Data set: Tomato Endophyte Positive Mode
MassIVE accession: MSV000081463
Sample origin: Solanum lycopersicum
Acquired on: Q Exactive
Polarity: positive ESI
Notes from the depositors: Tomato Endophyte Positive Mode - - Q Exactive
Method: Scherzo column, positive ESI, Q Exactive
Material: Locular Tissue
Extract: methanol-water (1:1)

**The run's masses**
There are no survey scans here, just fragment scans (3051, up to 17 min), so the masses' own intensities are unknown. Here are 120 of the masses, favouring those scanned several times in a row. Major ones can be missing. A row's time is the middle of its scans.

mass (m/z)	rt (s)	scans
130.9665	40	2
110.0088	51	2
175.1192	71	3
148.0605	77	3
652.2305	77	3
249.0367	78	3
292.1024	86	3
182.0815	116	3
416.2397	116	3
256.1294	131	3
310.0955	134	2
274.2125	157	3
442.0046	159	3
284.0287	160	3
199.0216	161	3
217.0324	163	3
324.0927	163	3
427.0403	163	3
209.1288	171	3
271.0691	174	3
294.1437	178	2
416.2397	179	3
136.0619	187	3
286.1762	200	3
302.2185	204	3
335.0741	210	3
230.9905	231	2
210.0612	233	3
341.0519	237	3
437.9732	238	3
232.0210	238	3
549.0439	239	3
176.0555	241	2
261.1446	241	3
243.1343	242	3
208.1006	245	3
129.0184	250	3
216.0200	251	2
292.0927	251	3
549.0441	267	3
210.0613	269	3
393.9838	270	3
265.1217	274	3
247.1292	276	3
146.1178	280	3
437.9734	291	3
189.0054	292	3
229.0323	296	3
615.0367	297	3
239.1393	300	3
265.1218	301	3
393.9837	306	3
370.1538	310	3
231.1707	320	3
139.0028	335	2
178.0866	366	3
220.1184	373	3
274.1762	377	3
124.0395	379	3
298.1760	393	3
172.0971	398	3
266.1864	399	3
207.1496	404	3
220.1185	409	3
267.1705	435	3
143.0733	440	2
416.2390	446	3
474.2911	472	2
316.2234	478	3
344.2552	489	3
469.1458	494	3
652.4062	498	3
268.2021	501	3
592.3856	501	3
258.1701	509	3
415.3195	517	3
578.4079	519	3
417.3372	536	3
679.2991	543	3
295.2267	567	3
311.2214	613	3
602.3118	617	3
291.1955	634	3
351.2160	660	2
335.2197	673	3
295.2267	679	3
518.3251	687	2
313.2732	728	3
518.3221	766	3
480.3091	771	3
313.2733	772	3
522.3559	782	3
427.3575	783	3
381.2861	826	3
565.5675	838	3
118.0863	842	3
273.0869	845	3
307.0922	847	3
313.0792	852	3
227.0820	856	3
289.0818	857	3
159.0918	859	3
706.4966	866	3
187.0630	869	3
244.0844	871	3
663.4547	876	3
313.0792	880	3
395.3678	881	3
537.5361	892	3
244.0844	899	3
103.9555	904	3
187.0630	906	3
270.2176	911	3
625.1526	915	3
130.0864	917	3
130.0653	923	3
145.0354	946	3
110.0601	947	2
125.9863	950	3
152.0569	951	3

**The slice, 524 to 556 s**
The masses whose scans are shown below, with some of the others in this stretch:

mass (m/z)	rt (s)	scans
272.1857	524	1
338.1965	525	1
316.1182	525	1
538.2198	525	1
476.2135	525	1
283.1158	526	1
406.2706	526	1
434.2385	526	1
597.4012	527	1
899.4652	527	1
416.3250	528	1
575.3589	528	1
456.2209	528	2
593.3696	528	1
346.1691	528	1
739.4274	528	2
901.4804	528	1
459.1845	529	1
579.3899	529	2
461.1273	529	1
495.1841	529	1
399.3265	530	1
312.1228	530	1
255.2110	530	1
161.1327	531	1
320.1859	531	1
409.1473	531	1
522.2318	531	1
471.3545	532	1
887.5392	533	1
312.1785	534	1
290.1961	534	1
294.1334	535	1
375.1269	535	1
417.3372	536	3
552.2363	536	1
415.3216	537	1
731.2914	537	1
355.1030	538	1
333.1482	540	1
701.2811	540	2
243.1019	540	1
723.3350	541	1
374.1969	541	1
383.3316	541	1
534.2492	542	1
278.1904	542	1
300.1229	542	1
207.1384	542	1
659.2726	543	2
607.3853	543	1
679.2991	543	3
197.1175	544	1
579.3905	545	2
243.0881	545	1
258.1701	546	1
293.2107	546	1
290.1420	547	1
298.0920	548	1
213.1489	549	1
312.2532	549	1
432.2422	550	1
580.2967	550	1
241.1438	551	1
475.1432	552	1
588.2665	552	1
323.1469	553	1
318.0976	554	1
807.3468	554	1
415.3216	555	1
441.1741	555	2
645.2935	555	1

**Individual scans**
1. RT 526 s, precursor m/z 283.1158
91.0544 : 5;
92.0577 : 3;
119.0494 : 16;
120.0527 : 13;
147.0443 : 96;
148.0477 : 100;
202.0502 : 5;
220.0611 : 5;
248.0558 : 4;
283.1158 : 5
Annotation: Best ion formula, uncertain: C12H20NaO6+. This scan alone may not settle the call. Some main peaks are unassigned, so the spectrum may be mixed.

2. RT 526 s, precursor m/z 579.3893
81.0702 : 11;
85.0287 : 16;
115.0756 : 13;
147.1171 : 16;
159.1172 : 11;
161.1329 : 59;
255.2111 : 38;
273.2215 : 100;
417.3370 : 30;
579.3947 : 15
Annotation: Likely Timosaponin a1, CC1CCC2(OC1)OC1CC3C4CCC5CC(OC6OC(CO)C(O)C(O)C6O)CCC5(C)C4CCC3(C)C1C2C or a close isomer (C33H54O8, [M+H]+). Estimated probability 0.79.
Possible structures (probability): Timosaponin a1, CC1CCC2(OC1)OC1CC3C4CCC5CC(OC6OC(CO)C(O)C(O)C6O)CCC5(C)C4CCC3(C)C1C2C as [M+H]+, p=0.09; Asparagoside B, CC(CCC1(O)OC2CC3C4CCC5CC(O)CCC5(C)C4CCC3(C)C2C1C)COC1OC(CO)C(O)C(O)C1O as [M+H-H2O]+, p=0.04; CC1CCC2(OC1)OC1CC3C4CCC5CC(OC(O)C(O)=C(O)C(O)CCO)CCC5(C)C4CCC3(C)C1C2C as [M+H]+, p=0.04; none of these, p=0.83
Fragment ions: 579.3947 C33H55O8+ precursor; 417.3370 C27H45O3+ loss of C6H10O5; 273.2215 C19H29O+; 255.2111 C19H27+; 161.1329 C12H17+; 159.1172 C12H15+; 147.1171 C11H15+; 115.0756 C6H11O2+; 85.0287 C4H5O2+; 81.0702 C6H9+

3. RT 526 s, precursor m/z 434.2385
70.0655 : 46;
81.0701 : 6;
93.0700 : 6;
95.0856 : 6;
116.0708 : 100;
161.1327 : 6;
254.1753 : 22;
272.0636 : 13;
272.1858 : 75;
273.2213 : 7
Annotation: Likely formula C20H35NO9 ([M+H]+, ion C20H36NO9+). Estimated probability 0.74.
Fragment ions: 273.2213 C19H29O+; 272.1858 C14H26NO4+ loss of C6H10O5; 254.1753 C14H24NO3+ loss of C6H12O6; 161.1327 C12H17+; 116.0708 C5H10NO2+; 95.0856 C7H11+; 93.0700 C7H9+; 81.0701 C6H9+; 70.0655 C4H8N+

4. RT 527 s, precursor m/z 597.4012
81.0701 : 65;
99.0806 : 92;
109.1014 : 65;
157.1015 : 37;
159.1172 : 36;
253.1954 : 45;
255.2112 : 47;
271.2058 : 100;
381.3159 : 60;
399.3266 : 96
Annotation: Likely formula C33H56O9 ([M+H]+, ion C33H57O9+). Estimated probability 0.88. Class: Steroids and steroid derivatives.
Fragment ions: 399.3266 C27H43O2+ loss of C6H14O7; 271.2058 C19H27O+; 255.2112 C19H27+; 253.1954 C19H25+; 159.1172 C12H15+; 157.1015 C12H13+; 109.1014 C8H13+; 99.0806 C6H11O+; 81.0701 C6H9+

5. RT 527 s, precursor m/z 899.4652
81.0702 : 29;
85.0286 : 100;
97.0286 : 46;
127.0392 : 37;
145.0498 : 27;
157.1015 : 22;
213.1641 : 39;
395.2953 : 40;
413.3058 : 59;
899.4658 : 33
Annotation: The ion is C45H71O18+. Estimated probability 0.97. Class: Steroids and steroid derivatives.
Fragment ions: 899.4658 C45H71O18+ precursor; 413.3058 C27H41O3+; 395.2953 C27H39O2+; 213.1641 C16H21+; 157.1015 C12H13+; 145.0498 C6H9O4+; 127.0392 C6H7O3+; 97.0286 C5H5O2+; 85.0286 C4H5O2+; 81.0702 C6H9+

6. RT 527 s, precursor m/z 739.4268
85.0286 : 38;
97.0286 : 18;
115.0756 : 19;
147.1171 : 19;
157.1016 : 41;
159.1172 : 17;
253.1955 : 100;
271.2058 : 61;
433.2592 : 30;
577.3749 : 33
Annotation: Likely formula C39H62O13 ([M+H]+, ion C39H63O13+). Estimated probability 0.86. Class: Steroids and steroid derivatives.
Possible structures (probability): Melongoside F, CC1CCC2(OC1)OC1CC3C4CC=C5CC(OC6OC(CO)C(O)C(O)C6OC6OC(CO)C(O)C(O)C6O)CCC5(C)C4CCC3(C)C1C2C as [M+H]+, p=0.10; Funkioside C, CC1CCC2(OC1)OC1CC3C4CC=C5CC(OC6OC(CO)C(OC7OC(CO)C(O)C(O)C7O)C(O)C6O)CCC5(C)C4CCC3(C)C1C2C as [M+H]+, p=0.05; CC(CCC1(O)OC2CC3C4CC=C5CC(OC6OC(CO)C(O)C(O)C6O)CCC5(C)C4CCC3(C)C2C1C)COC1OC(CO)C(O)C(O)C1O as [M+H-H2O]+, p=0.05; none of these, p=0.80
Fragment ions: 577.3749 C33H53O8+ loss of C6H10O5; 433.2592 C25H37O6+; 271.2058 C19H27O+; 253.1955 C19H25+; 159.1172 C12H15+; 157.1016 C12H13+; 147.1171 C11H15+; 115.0756 C6H11O2+; 97.0286 C5H5O2+; 85.0286 C4H5O2+

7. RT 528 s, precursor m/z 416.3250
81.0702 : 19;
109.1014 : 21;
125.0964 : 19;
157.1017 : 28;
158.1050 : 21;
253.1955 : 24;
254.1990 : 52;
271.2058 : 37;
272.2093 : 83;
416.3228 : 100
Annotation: Best ion formula, uncertain: C27H43O3+. The selected precursor is its M+1 isotope peak. Estimated probability 0.63.

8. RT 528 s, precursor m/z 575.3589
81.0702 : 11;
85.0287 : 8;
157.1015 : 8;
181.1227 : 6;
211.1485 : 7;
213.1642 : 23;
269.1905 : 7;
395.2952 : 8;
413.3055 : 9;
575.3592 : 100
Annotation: The ion is C33H51O8+. Estimated probability 0.93.
Fragment ions: 575.3592 C33H51O8+ precursor; 413.3055 C27H41O3+ loss of C6H10O5; 395.2952 C27H39O2+ loss of C6H12O6; 269.1905 C19H25O+; 213.1642 C16H21+; 211.1485 C16H19+; 181.1227 C11H17O2+; 157.1015 C12H13+; 85.0287 C4H5O2+; 81.0702 C6H9+

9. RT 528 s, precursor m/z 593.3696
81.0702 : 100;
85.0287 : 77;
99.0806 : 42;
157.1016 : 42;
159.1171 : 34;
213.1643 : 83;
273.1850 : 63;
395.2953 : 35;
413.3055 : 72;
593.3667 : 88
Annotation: The ion is C33H53O9+. Estimated probability 0.93. Class: Steroids and steroid derivatives.
Fragment ions: 593.3667 C33H53O9+ precursor; 413.3055 C27H41O3+ loss of C6H12O6; 395.2953 C27H39O2+ loss of C6H14O7; 273.1850 C18H25O2+; 213.1643 C16H21+; 159.1171 C12H15+; 157.1016 C12H13+; 99.0806 C6H11O+; 85.0287 C4H5O2+; 81.0702 C6H9+

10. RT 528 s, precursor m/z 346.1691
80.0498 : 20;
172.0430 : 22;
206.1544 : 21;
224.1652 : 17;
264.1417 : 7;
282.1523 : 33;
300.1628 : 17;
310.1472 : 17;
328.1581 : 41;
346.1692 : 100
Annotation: Likely formula C16H27NO5S ([M+H]+, ion C16H28NO5S+). Estimated probability 0.86.
Fragment ions: 346.1692 C16H28NO5S+ precursor; 328.1581 C16H26NO4S+ loss of H2O; 310.1472 C16H24NO3S+ loss of 2 H2O; 300.1628 C15H26NO3S+ loss of CH2O2; 282.1523 C15H24NO2S+ loss of CH2O2 + H2O; 264.1417 C15H22NOS+; 224.1652 C13H22NO2+ loss of C3H6O3S; 206.1544 C13H20NO+ loss of C3H8O4S; 172.0430 C7H10NO2S+ loss of C9H18O3; 80.0498 C5H6N+

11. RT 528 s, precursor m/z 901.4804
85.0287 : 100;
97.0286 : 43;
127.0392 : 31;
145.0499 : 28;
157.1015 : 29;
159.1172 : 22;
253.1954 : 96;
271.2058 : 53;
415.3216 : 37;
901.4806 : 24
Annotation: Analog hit: Protodeltonin | CC(CCC1(O)OC2CC3C4CC=C5CC(OC6OC(CO)C(OC7OC(CO)C(O)C(O)C7O)C(O)C6OC6OC(C)C(O)C(O)C6O)CCC5(C)C4CCC3(C)C2C1C)COC1OC(CO)C(O)C(O)C1O | [M+H-H2O]+ | delta -146.0579 | -C6H10O4. Ion formula C45H73O18+. The scaffold is a hypothesis.
Fragment ions: 901.4806 C45H73O18+ precursor; 415.3216 C27H43O3+; 271.2058 C19H27O+; 253.1954 C19H25+; 159.1172 C12H15+; 157.1015 C12H13+; 145.0499 C6H9O4+; 127.0392 C6H7O3+; 97.0286 C5H5O2+; 85.0287 C4H5O2+

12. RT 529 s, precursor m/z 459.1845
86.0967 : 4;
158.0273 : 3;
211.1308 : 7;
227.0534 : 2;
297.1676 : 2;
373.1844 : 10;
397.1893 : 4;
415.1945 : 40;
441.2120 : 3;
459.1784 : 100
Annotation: Losses from the precursor: CO2 to 415.1945, C3H2O3 to 373.1844. Fragments with one fitting formula: 86.0967 C5H12N+.

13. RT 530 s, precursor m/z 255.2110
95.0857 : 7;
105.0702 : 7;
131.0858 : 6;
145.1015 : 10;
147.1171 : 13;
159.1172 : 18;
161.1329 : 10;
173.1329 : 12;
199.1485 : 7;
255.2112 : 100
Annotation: The ion is C19H27+. Estimated probability 1.00. Class: Steroids and steroid derivatives.
Fragment ions: 255.2112 C19H27+ precursor; 199.1485 C15H19+ loss of C4H8; 173.1329 C13H17+ loss of C6H10; 161.1329 C12H17+ loss of C7H10; 159.1172 C12H15+ loss of C7H12; 147.1171 C11H15+ loss of C8H12; 145.1015 C11H13+ loss of C8H14; 131.0858 C10H11+ loss of C9H16; 105.0702 C8H9+ loss of C11H18; 95.0857 C7H11+ loss of C12H16

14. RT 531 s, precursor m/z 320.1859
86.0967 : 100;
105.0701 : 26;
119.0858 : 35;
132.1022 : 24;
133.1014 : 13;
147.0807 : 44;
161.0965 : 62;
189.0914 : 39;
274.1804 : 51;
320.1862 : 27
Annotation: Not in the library, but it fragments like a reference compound (CCC1CC2C(=O)CCC2C(C(=O)N=C(C(=O)O)C(C)CC)C1) offset by -2.0157 = -H2. Formula C18H25NO4, [M+H]+. The scaffold is a hypothesis.
Fragment ions: 320.1862 C18H26NO4+ precursor; 274.1804 C17H24NO2+ loss of CH2O2; 189.0914 C12H13O2+ loss of C6H13NO2; 161.0965 C11H13O+ loss of C7H13NO3; 133.1014 C10H13+ loss of C8H13NO4; 132.1022 C6H14NO2+ loss of C12H12O2; 119.0858 C9H11+; 105.0701 C8H9+; 86.0967 C5H12N+

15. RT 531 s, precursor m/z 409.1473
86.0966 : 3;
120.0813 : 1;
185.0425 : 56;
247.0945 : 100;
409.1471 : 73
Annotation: Likely formula C18H26O9 ([M+Na]+, ion C18H26NaO9+). Estimated probability 0.99.
Fragment ions: 409.1471 C18H26NaO9+ precursor; 247.0945 C12H16NaO4+ loss of C6H10O5; 185.0425 C6H10NaO5+

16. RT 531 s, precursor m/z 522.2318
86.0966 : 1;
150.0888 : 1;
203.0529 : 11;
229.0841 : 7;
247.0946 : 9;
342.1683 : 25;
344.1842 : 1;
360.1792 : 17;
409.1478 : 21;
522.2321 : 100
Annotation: Likely formula C24H37NO10 ([M+Na]+, ion C24H37NNaO10+). Estimated probability 0.90.
Fragment ions: 522.2321 C24H37NNaO10+ precursor; 409.1478 C18H26NaO9+ loss of C6H11NO; 360.1792 C18H27NNaO5+ loss of C6H10O5; 342.1683 C18H25NNaO4+ loss of C6H12O6; 247.0946 C12H16NaO4+; 229.0841 C12H14NaO3+; 203.0529 C6H12NaO6+; 150.0888 C7H13NNaO+

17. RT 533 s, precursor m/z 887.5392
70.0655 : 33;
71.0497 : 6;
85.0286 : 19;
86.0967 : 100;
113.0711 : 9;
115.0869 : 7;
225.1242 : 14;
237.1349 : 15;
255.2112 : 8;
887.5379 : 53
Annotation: Best ion formula, uncertain: C43H71N10O10+. Estimated probability 0.69.
Fragment ions: 887.5379 C43H71N10O10+ precursor; 255.2112 C19H27+; 237.1349 C11H17N4O2+; 225.1242 C11H17N2O3+; 115.0869 C5H11N2O+; 113.0711 C5H9N2O+; 86.0967 C5H12N+; 85.0286 C4H5O2+; 71.0497 C4H7O+; 70.0655 C4H8N+

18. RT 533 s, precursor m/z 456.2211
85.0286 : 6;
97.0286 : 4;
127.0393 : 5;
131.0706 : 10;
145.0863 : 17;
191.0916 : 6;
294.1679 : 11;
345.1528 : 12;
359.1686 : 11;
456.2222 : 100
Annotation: Elutes with scan 3, and the two masses fit one molecule, C20H35NO9, as [M+H]+ there and [M+Na]+ here. That would make the ion C20H35NNaO9+.
Fragment ions: 456.2222 C20H35NNaO9+ precursor; 359.1686 C15H28NaO8+ loss of C5H7NO; 345.1528 C14H26NaO8+ loss of C6H9NO; 294.1679 C14H25NNaO4+ loss of C6H10O5; 191.0916 C8H15O5+; 145.0863 C7H13O3+; 131.0706 C6H11O3+; 127.0393 C6H7O3+; 97.0286 C5H5O2+; 85.0286 C4H5O2+

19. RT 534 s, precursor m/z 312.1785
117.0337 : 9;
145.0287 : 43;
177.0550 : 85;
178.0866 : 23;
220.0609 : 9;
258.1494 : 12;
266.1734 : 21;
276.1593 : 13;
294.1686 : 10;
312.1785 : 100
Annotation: The ion is C14H27NNaO5+. Another ion of the same compound would help confirm this.

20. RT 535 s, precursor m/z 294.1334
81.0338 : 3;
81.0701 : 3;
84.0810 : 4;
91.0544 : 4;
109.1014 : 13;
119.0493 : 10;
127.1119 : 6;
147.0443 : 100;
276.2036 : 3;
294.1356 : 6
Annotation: The ion is C15H20NO5+. Estimated probability 0.99.
Fragment ions: 294.1356 C15H20NO5+ precursor; 147.0443 C9H7O2+ loss of C6H13NO3; 127.1119 C8H15O+ loss of C7H5NO4; 119.0493 C8H7O+ loss of C7H13NO4; 109.1014 C8H13+ loss of C7H7NO5; 84.0810 C5H10N+

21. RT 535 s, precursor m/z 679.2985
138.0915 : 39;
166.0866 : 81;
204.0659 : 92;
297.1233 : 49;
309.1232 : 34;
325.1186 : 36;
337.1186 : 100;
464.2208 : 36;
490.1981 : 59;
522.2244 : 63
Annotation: [M+H]+ of C35H42N4O10; best candidate, uncertain: Hv-NCC-1, COC(=O)C1C(=O)c2c([nH]c(Cc3[nH]c(C=O)c(C)c3CCO)c2C)C1c1[nH]c(CC2NC(=O)C(C(O)CO)=C2C)c(C)c1CCC(=O)O. Estimated probability 0.58. Class: Tetrapyrroles and derivatives.
Possible structures for C35H42N4O10 [M+H]+ (probability): Hv-NCC-1, COC(=O)C1C(=O)c2c([nH]c(Cc3[nH]c(C=O)c(C)c3CCO)c2C)C1c1[nH]c(CC2NC(=O)C(C(O)CO)=C2C)c(C)c1CCC(=O)O, p=0.58; none of these, p=0.42
Fragment ions: 522.2244 C28H32N3O7+ loss of C7H11NO3; 490.1981 C27H28N3O6+ loss of C8H15NO4; 337.1186 C19H17N2O4+; 325.1186 C18H17N2O4+; 309.1232 C18H17N2O3+; 297.1233 C17H17N2O3+; 204.0659 C11H10NO3+; 166.0866 C9H12NO2+; 138.0915 C8H12NO+

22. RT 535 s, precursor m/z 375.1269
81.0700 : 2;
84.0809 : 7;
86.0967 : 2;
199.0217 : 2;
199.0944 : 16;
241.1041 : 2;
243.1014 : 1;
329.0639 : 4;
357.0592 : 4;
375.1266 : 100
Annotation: Losses from the precursor: C6H8O6 to 199.0944. Fragments with one fitting formula: 86.0967 C5H12N+, 84.0809 C5H10N+, 81.0700 C6H9+.

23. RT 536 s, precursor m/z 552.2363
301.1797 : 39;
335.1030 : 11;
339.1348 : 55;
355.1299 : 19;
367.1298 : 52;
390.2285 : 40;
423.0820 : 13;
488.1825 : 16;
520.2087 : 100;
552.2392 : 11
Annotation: Likely formula C29H33N3O8 ([M+H]+, ion C29H34N3O8+). This scan alone may not settle the call. Estimated probability 0.71.
Fragment ions: 552.2392 C29H34N3O8+ precursor; 520.2087 C28H30N3O7+ loss of CH4O; 488.1825 C27H26N3O6+; 423.0820 C21H15N2O8+ loss of C8H19N; 367.1298 C20H19N2O5+ loss of C9H15NO3; 355.1299 C19H19N2O5+ loss of C10H15NO3; 339.1348 C19H19N2O4+; 335.1030 C19H15N2O4+; 301.1797 C19H25O3+

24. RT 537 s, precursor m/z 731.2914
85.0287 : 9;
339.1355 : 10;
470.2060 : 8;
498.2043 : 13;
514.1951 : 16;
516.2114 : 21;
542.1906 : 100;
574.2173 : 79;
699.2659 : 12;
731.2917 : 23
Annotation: Losses from the precursor: CH4O to 699.2659. Fragments with one fitting formula: 85.0287 C4H5O2+.

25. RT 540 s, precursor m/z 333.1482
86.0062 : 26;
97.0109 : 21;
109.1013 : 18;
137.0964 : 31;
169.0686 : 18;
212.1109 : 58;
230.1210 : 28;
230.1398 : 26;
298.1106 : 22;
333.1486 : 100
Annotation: Likely formula C14H24N2O5S ([M+H]+, ion C14H25N2O5S+). Estimated probability 0.89. Class: Carboxylic acids and derivatives.
Possible structures for C14H24N2O5S [M+H]+ (probability): O=C(O)CCCCCCCC1NC(C(=O)NCC(=O)O)CS1 (in silico), p=0.17; none of these, p=0.83
Fragment ions: 333.1486 C14H25N2O5S+ precursor; 298.1106 C14H20NO4S+ loss of H2O + NH3; 230.1398 C11H20NO4+ loss of C3H5NOS; 230.1210 C11H20NO2S+ loss of C3H5NO3; 212.1109 C11H18NOS+ loss of C3H7NO4; 169.0686 C9H13OS+ loss of C5H12N2O4; 137.0964 C9H13O+ loss of C5H12N2O4S; 109.1013 C8H13+; 97.0109 C5H5S+; 86.0062 C3H4NS+

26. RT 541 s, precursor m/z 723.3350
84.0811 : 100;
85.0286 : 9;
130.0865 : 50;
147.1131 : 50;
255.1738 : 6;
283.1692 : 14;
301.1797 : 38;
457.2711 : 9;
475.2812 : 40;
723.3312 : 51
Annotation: Ranked ion formulas (unconfirmed): C35H51N2O14+, score 0.68; C36H47N6O10+, score 0.16. If right, neutral C35H50N2O14, [M+H]+. If C35H51N2O14+: peaks explained: 475.2812 C26H39N2O6+, 457.2711 C26H37N2O5+, 301.1797 C19H25O3+, 283.1692 C19H23O2+, 147.1131 C6H15N2O2+, 130.0865 C6H12NO2+, 85.0286 C4H5O2+, 84.0811 C5H10N+.

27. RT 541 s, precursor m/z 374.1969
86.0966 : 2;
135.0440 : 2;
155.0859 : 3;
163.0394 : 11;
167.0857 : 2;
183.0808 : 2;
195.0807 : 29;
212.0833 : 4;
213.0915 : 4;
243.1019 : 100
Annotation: Best ion formula, uncertain: C21H28NO5+. Estimated probability 0.76.
Fragment ions: 243.1019 C15H15O3+ loss of C6H13NO2; 195.0807 C14H11O+ loss of C7H17NO4; 163.0394 C9H7O3+

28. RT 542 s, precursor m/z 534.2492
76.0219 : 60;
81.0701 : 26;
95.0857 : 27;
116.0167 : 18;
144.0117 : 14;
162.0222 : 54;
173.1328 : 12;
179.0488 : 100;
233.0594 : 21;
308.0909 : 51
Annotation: Likely formula C23H39N3O9S ([M+H]+, ion C23H40N3O9S+). Estimated probability 0.89. Class: Carboxylic acids and derivatives.
Fragment ions: 308.0909 C10H18N3O6S+; 173.1328 C13H17+; 162.0222 C5H8NO3S+; 144.0117 C5H6NO2S+; 116.0167 C4H6NOS+; 95.0857 C7H11+; 81.0701 C6H9+; 76.0219 C2H6NS+

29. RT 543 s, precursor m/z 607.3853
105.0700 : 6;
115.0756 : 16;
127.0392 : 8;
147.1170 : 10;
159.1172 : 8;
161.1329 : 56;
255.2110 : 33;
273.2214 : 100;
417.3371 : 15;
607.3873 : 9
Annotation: Best ion formula, uncertain: C34H55O9+. Estimated probability 0.82.
Fragment ions: 607.3873 C34H55O9+ precursor; 417.3371 C27H45O3+ loss of C7H10O6; 273.2214 C19H29O+; 255.2110 C19H27+; 161.1329 C12H17+; 159.1172 C12H15+; 147.1170 C11H15+; 127.0392 C6H7O3+; 115.0756 C6H11O2+; 105.0700 C8H9+

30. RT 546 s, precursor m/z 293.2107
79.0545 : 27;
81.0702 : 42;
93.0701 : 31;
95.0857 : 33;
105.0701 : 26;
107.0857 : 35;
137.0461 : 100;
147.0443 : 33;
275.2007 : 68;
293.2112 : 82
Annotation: The ion is C18H29O3+. Estimated probability 1.00. Class: Fatty Acyls.
Fragment ions: 293.2112 C18H29O3+ precursor; 275.2007 C18H27O2+ loss of H2O; 147.0443 C9H7O2+; 107.0857 C8H11+ loss of C10H18O3; 105.0701 C8H9+ loss of C10H20O3; 95.0857 C7H11+ loss of C11H18O3; 93.0701 C7H9+; 81.0702 C6H9+; 79.0545 C6H7+

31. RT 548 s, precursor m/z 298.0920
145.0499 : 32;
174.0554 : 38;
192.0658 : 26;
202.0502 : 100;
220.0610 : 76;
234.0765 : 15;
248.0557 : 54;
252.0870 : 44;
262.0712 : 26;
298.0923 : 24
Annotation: Likely formula C13H15NO7 ([M+H]+, ion C13H16NO7+). Estimated probability 1.00. Class: Carboxylic acids and derivatives.
Fragment ions: 298.0923 C13H16NO7+ precursor; 262.0712 C13H12NO5+ loss of 2 H2O; 252.0870 C12H14NO5+ loss of CH2O2; 248.0557 C12H10NO5+; 234.0765 C12H12NO4+ loss of CH2O2 + H2O; 220.0610 C11H10NO4+ loss of C2H6O3; 202.0502 C11H8NO3+; 192.0658 C10H10NO3+ loss of C3H6O4; 174.0554 C10H8NO2+ loss of C3H8O5; 145.0499 C6H9O4+ loss of C7H7NO3

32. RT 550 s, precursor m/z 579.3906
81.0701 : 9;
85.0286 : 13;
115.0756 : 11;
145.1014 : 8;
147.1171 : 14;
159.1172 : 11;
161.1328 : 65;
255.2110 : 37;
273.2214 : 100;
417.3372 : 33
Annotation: Likely Timosaponin a1, CC1CCC2(OC1)OC1CC3C4CCC5CC(OC6OC(CO)C(O)C(O)C6O)CCC5(C)C4CCC3(C)C1C2C or a close isomer (C33H54O8, [M+H]+). Estimated probability 0.80.
Possible structures (probability): Timosaponin a1, CC1CCC2(OC1)OC1CC3C4CCC5CC(OC6OC(CO)C(O)C(O)C6O)CCC5(C)C4CCC3(C)C1C2C as [M+H]+, p=0.09; Asparagoside B, CC(CCC1(O)OC2CC3C4CCC5CC(O)CCC5(C)C4CCC3(C)C2C1C)COC1OC(CO)C(O)C(O)C1O as [M+H-H2O]+, p=0.04; CC1CCC2(OC1)OC1CC3C4CCC5CC(OC(O)C(O)=C(O)C(O)CCO)CCC5(C)C4CCC3(C)C1C2C as [M+H]+, p=0.04; none of these, p=0.83
Fragment ions: 417.3372 C27H45O3+ loss of C6H10O5; 273.2214 C19H29O+; 255.2110 C19H27+; 161.1328 C12H17+; 159.1172 C12H15+; 147.1171 C11H15+; 145.1014 C11H13+; 115.0756 C6H11O2+; 85.0286 C4H5O2+; 81.0701 C6H9+

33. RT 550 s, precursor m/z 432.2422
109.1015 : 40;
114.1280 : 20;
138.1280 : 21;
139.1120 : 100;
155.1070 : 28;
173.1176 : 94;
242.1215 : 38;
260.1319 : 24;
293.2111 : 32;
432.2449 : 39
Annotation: Best ion formula, uncertain: C21H38NO6S+. This scan alone may not settle the call. Estimated probability 0.78.
Fragment ions: 432.2449 C21H38NO6S+ precursor; 293.2111 C18H29O3+ loss of C3H9NO3S; 260.1319 C12H22NO3S+ loss of C9H16O3; 242.1215 C12H20NO2S+ loss of C9H18O4; 173.1176 C9H17O3+; 155.1070 C9H15O2+; 139.1120 C9H15O+; 138.1280 C9H16N+; 114.1280 C7H16N+; 109.1015 C8H13+

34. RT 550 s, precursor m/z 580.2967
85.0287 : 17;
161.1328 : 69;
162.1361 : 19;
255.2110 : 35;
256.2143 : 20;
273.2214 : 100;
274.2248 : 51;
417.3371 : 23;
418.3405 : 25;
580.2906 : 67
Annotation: Fragments with one fitting formula: 161.1328 C12H17+, 85.0287 C4H5O2+.

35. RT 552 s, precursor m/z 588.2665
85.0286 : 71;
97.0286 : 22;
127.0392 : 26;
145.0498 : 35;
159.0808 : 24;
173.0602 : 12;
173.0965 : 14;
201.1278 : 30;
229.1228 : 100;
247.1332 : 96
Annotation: Likely formula C27H38O13 ([M+NH4]+, ion C27H42NO13+). Estimated probability 0.99.
Fragment ions: 247.1332 C15H19O3+; 229.1228 C15H17O2+; 201.1278 C14H17O+; 173.0965 C12H13O+; 173.0602 C11H9O2+; 159.0808 C11H11O+; 145.0498 C6H9O4+; 127.0392 C6H7O3+; 97.0286 C5H5O2+; 85.0286 C4H5O2+

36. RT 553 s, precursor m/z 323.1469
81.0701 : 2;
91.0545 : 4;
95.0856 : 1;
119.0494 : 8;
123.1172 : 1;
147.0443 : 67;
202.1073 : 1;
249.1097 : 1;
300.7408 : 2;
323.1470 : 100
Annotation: Best ion formula, uncertain: C15H24NaO6+. Estimated probability 0.64.
Fragment ions: 323.1470 C15H24NaO6+ precursor; 147.0443 C9H7O2+; 119.0494 C8H7O+; 91.0545 C7H7+

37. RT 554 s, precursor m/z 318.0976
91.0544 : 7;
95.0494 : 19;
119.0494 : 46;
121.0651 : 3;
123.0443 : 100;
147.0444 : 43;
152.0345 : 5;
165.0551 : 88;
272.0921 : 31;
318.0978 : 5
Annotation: Likely formula C16H15NO6 ([M+H]+, ion C16H16NO6+). Estimated probability 1.00. Class: Carboxylic acids and derivatives.
Fragment ions: 318.0978 C16H16NO6+ precursor; 272.0921 C15H14NO4+ loss of CH2O2; 165.0551 C9H9O3+ loss of C7H7NO3; 152.0345 C7H6NO3+ loss of C9H10O3; 147.0444 C9H7O2+ loss of C7H9NO4; 123.0443 C7H7O2+ loss of C9H9NO4; 119.0494 C8H7O+ loss of C8H9NO5; 95.0494 C6H7O+; 91.0544 C7H7+

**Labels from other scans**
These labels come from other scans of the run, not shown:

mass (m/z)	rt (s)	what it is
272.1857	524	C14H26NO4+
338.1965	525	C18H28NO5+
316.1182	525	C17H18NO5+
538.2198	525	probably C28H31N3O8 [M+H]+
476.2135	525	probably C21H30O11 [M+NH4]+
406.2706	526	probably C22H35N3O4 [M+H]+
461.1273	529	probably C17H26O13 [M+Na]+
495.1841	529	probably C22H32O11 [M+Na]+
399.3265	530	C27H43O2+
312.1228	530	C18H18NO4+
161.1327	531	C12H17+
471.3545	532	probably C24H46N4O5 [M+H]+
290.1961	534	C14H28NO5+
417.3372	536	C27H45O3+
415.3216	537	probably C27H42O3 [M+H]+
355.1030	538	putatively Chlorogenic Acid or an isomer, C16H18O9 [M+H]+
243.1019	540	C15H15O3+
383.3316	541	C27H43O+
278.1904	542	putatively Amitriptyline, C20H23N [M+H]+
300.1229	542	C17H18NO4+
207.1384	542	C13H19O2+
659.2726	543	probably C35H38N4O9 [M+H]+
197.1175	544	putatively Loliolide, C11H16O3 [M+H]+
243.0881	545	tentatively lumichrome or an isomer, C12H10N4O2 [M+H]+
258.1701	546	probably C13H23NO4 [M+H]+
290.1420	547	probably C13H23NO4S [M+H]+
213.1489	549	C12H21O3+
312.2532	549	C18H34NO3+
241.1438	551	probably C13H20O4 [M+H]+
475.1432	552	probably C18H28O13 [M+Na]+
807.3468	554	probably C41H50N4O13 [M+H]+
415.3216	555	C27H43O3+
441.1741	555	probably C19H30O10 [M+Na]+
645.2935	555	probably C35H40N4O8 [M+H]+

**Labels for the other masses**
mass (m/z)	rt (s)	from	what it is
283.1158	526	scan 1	tentatively C12H20NaO6+ (the spectrum may be mixed)
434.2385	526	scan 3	probably C20H35NO9 [M+H]+
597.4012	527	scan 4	probably C33H56O9 [M+H]+
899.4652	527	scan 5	C45H71O18+
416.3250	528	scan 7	perhaps an isotope peak of C27H43O3+
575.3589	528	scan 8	C33H51O8+
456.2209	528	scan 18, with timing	probably [M+Na]+ of the molecule that gives 434.2385 (C20H35NO9)
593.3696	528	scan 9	C33H53O9+
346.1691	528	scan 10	probably C16H27NO5S [M+H]+
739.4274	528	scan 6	probably C39H62O13 [M+H]+
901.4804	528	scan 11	C45H73O18+
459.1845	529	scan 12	unknown
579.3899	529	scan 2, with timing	likely Timosaponin a1 or an isomer, C33H54O8 [M+H]+, though it may just be [M+H-H2O]+ of the molecule that gives 597.4012 (C33H56O9)
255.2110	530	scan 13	C19H27+
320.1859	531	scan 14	probably C18H25NO4 [M+H]+
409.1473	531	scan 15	probably C18H26O9 [M+Na]+
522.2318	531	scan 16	probably C24H37NO10 [M+Na]+
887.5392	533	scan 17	tentatively C43H71N10O10+
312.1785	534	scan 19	probably C14H27NNaO5+
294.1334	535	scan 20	C15H20NO5+
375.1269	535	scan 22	unknown
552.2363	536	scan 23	probably C29H33N3O8 [M+H]+
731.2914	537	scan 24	unknown
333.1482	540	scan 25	probably C14H24N2O5S [M+H]+
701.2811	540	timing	probably [M+Na]+ of the molecule that gives 679.2991 (tentatively Hv-NCC-1)
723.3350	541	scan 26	unknown
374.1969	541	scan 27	tentatively C21H28NO5+
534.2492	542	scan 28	probably C23H39N3O9S [M+H]+
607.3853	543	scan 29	tentatively C34H55O9+
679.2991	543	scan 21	tentatively Hv-NCC-1, C35H42N4O10 [M+H]+
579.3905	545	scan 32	likely Timosaponin a1 or an isomer, C33H54O8 [M+H]+
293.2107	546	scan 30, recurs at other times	C18H29O3+ (perhaps background, or a peak's tail)
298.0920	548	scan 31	probably C13H15NO7 [M+H]+
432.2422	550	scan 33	tentatively C21H38NO6S+
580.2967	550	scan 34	unknown
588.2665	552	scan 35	probably C27H38O13 [M+NH4]+
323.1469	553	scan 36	tentatively C15H24NaO6+
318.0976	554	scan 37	probably C16H15NO6 [M+H]+

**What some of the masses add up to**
- At 526 s, 2 masses probably come from one molecule, C20H35NO9: 434.2385 [M+H]+ and 456.2209 [M+Na]+.
- At 543 s, 2 masses probably come from one molecule, tentatively Hv-NCC-1 (C35H42N4O10): 679.2991 [M+H]+ and 701.2811 [M+Na]+.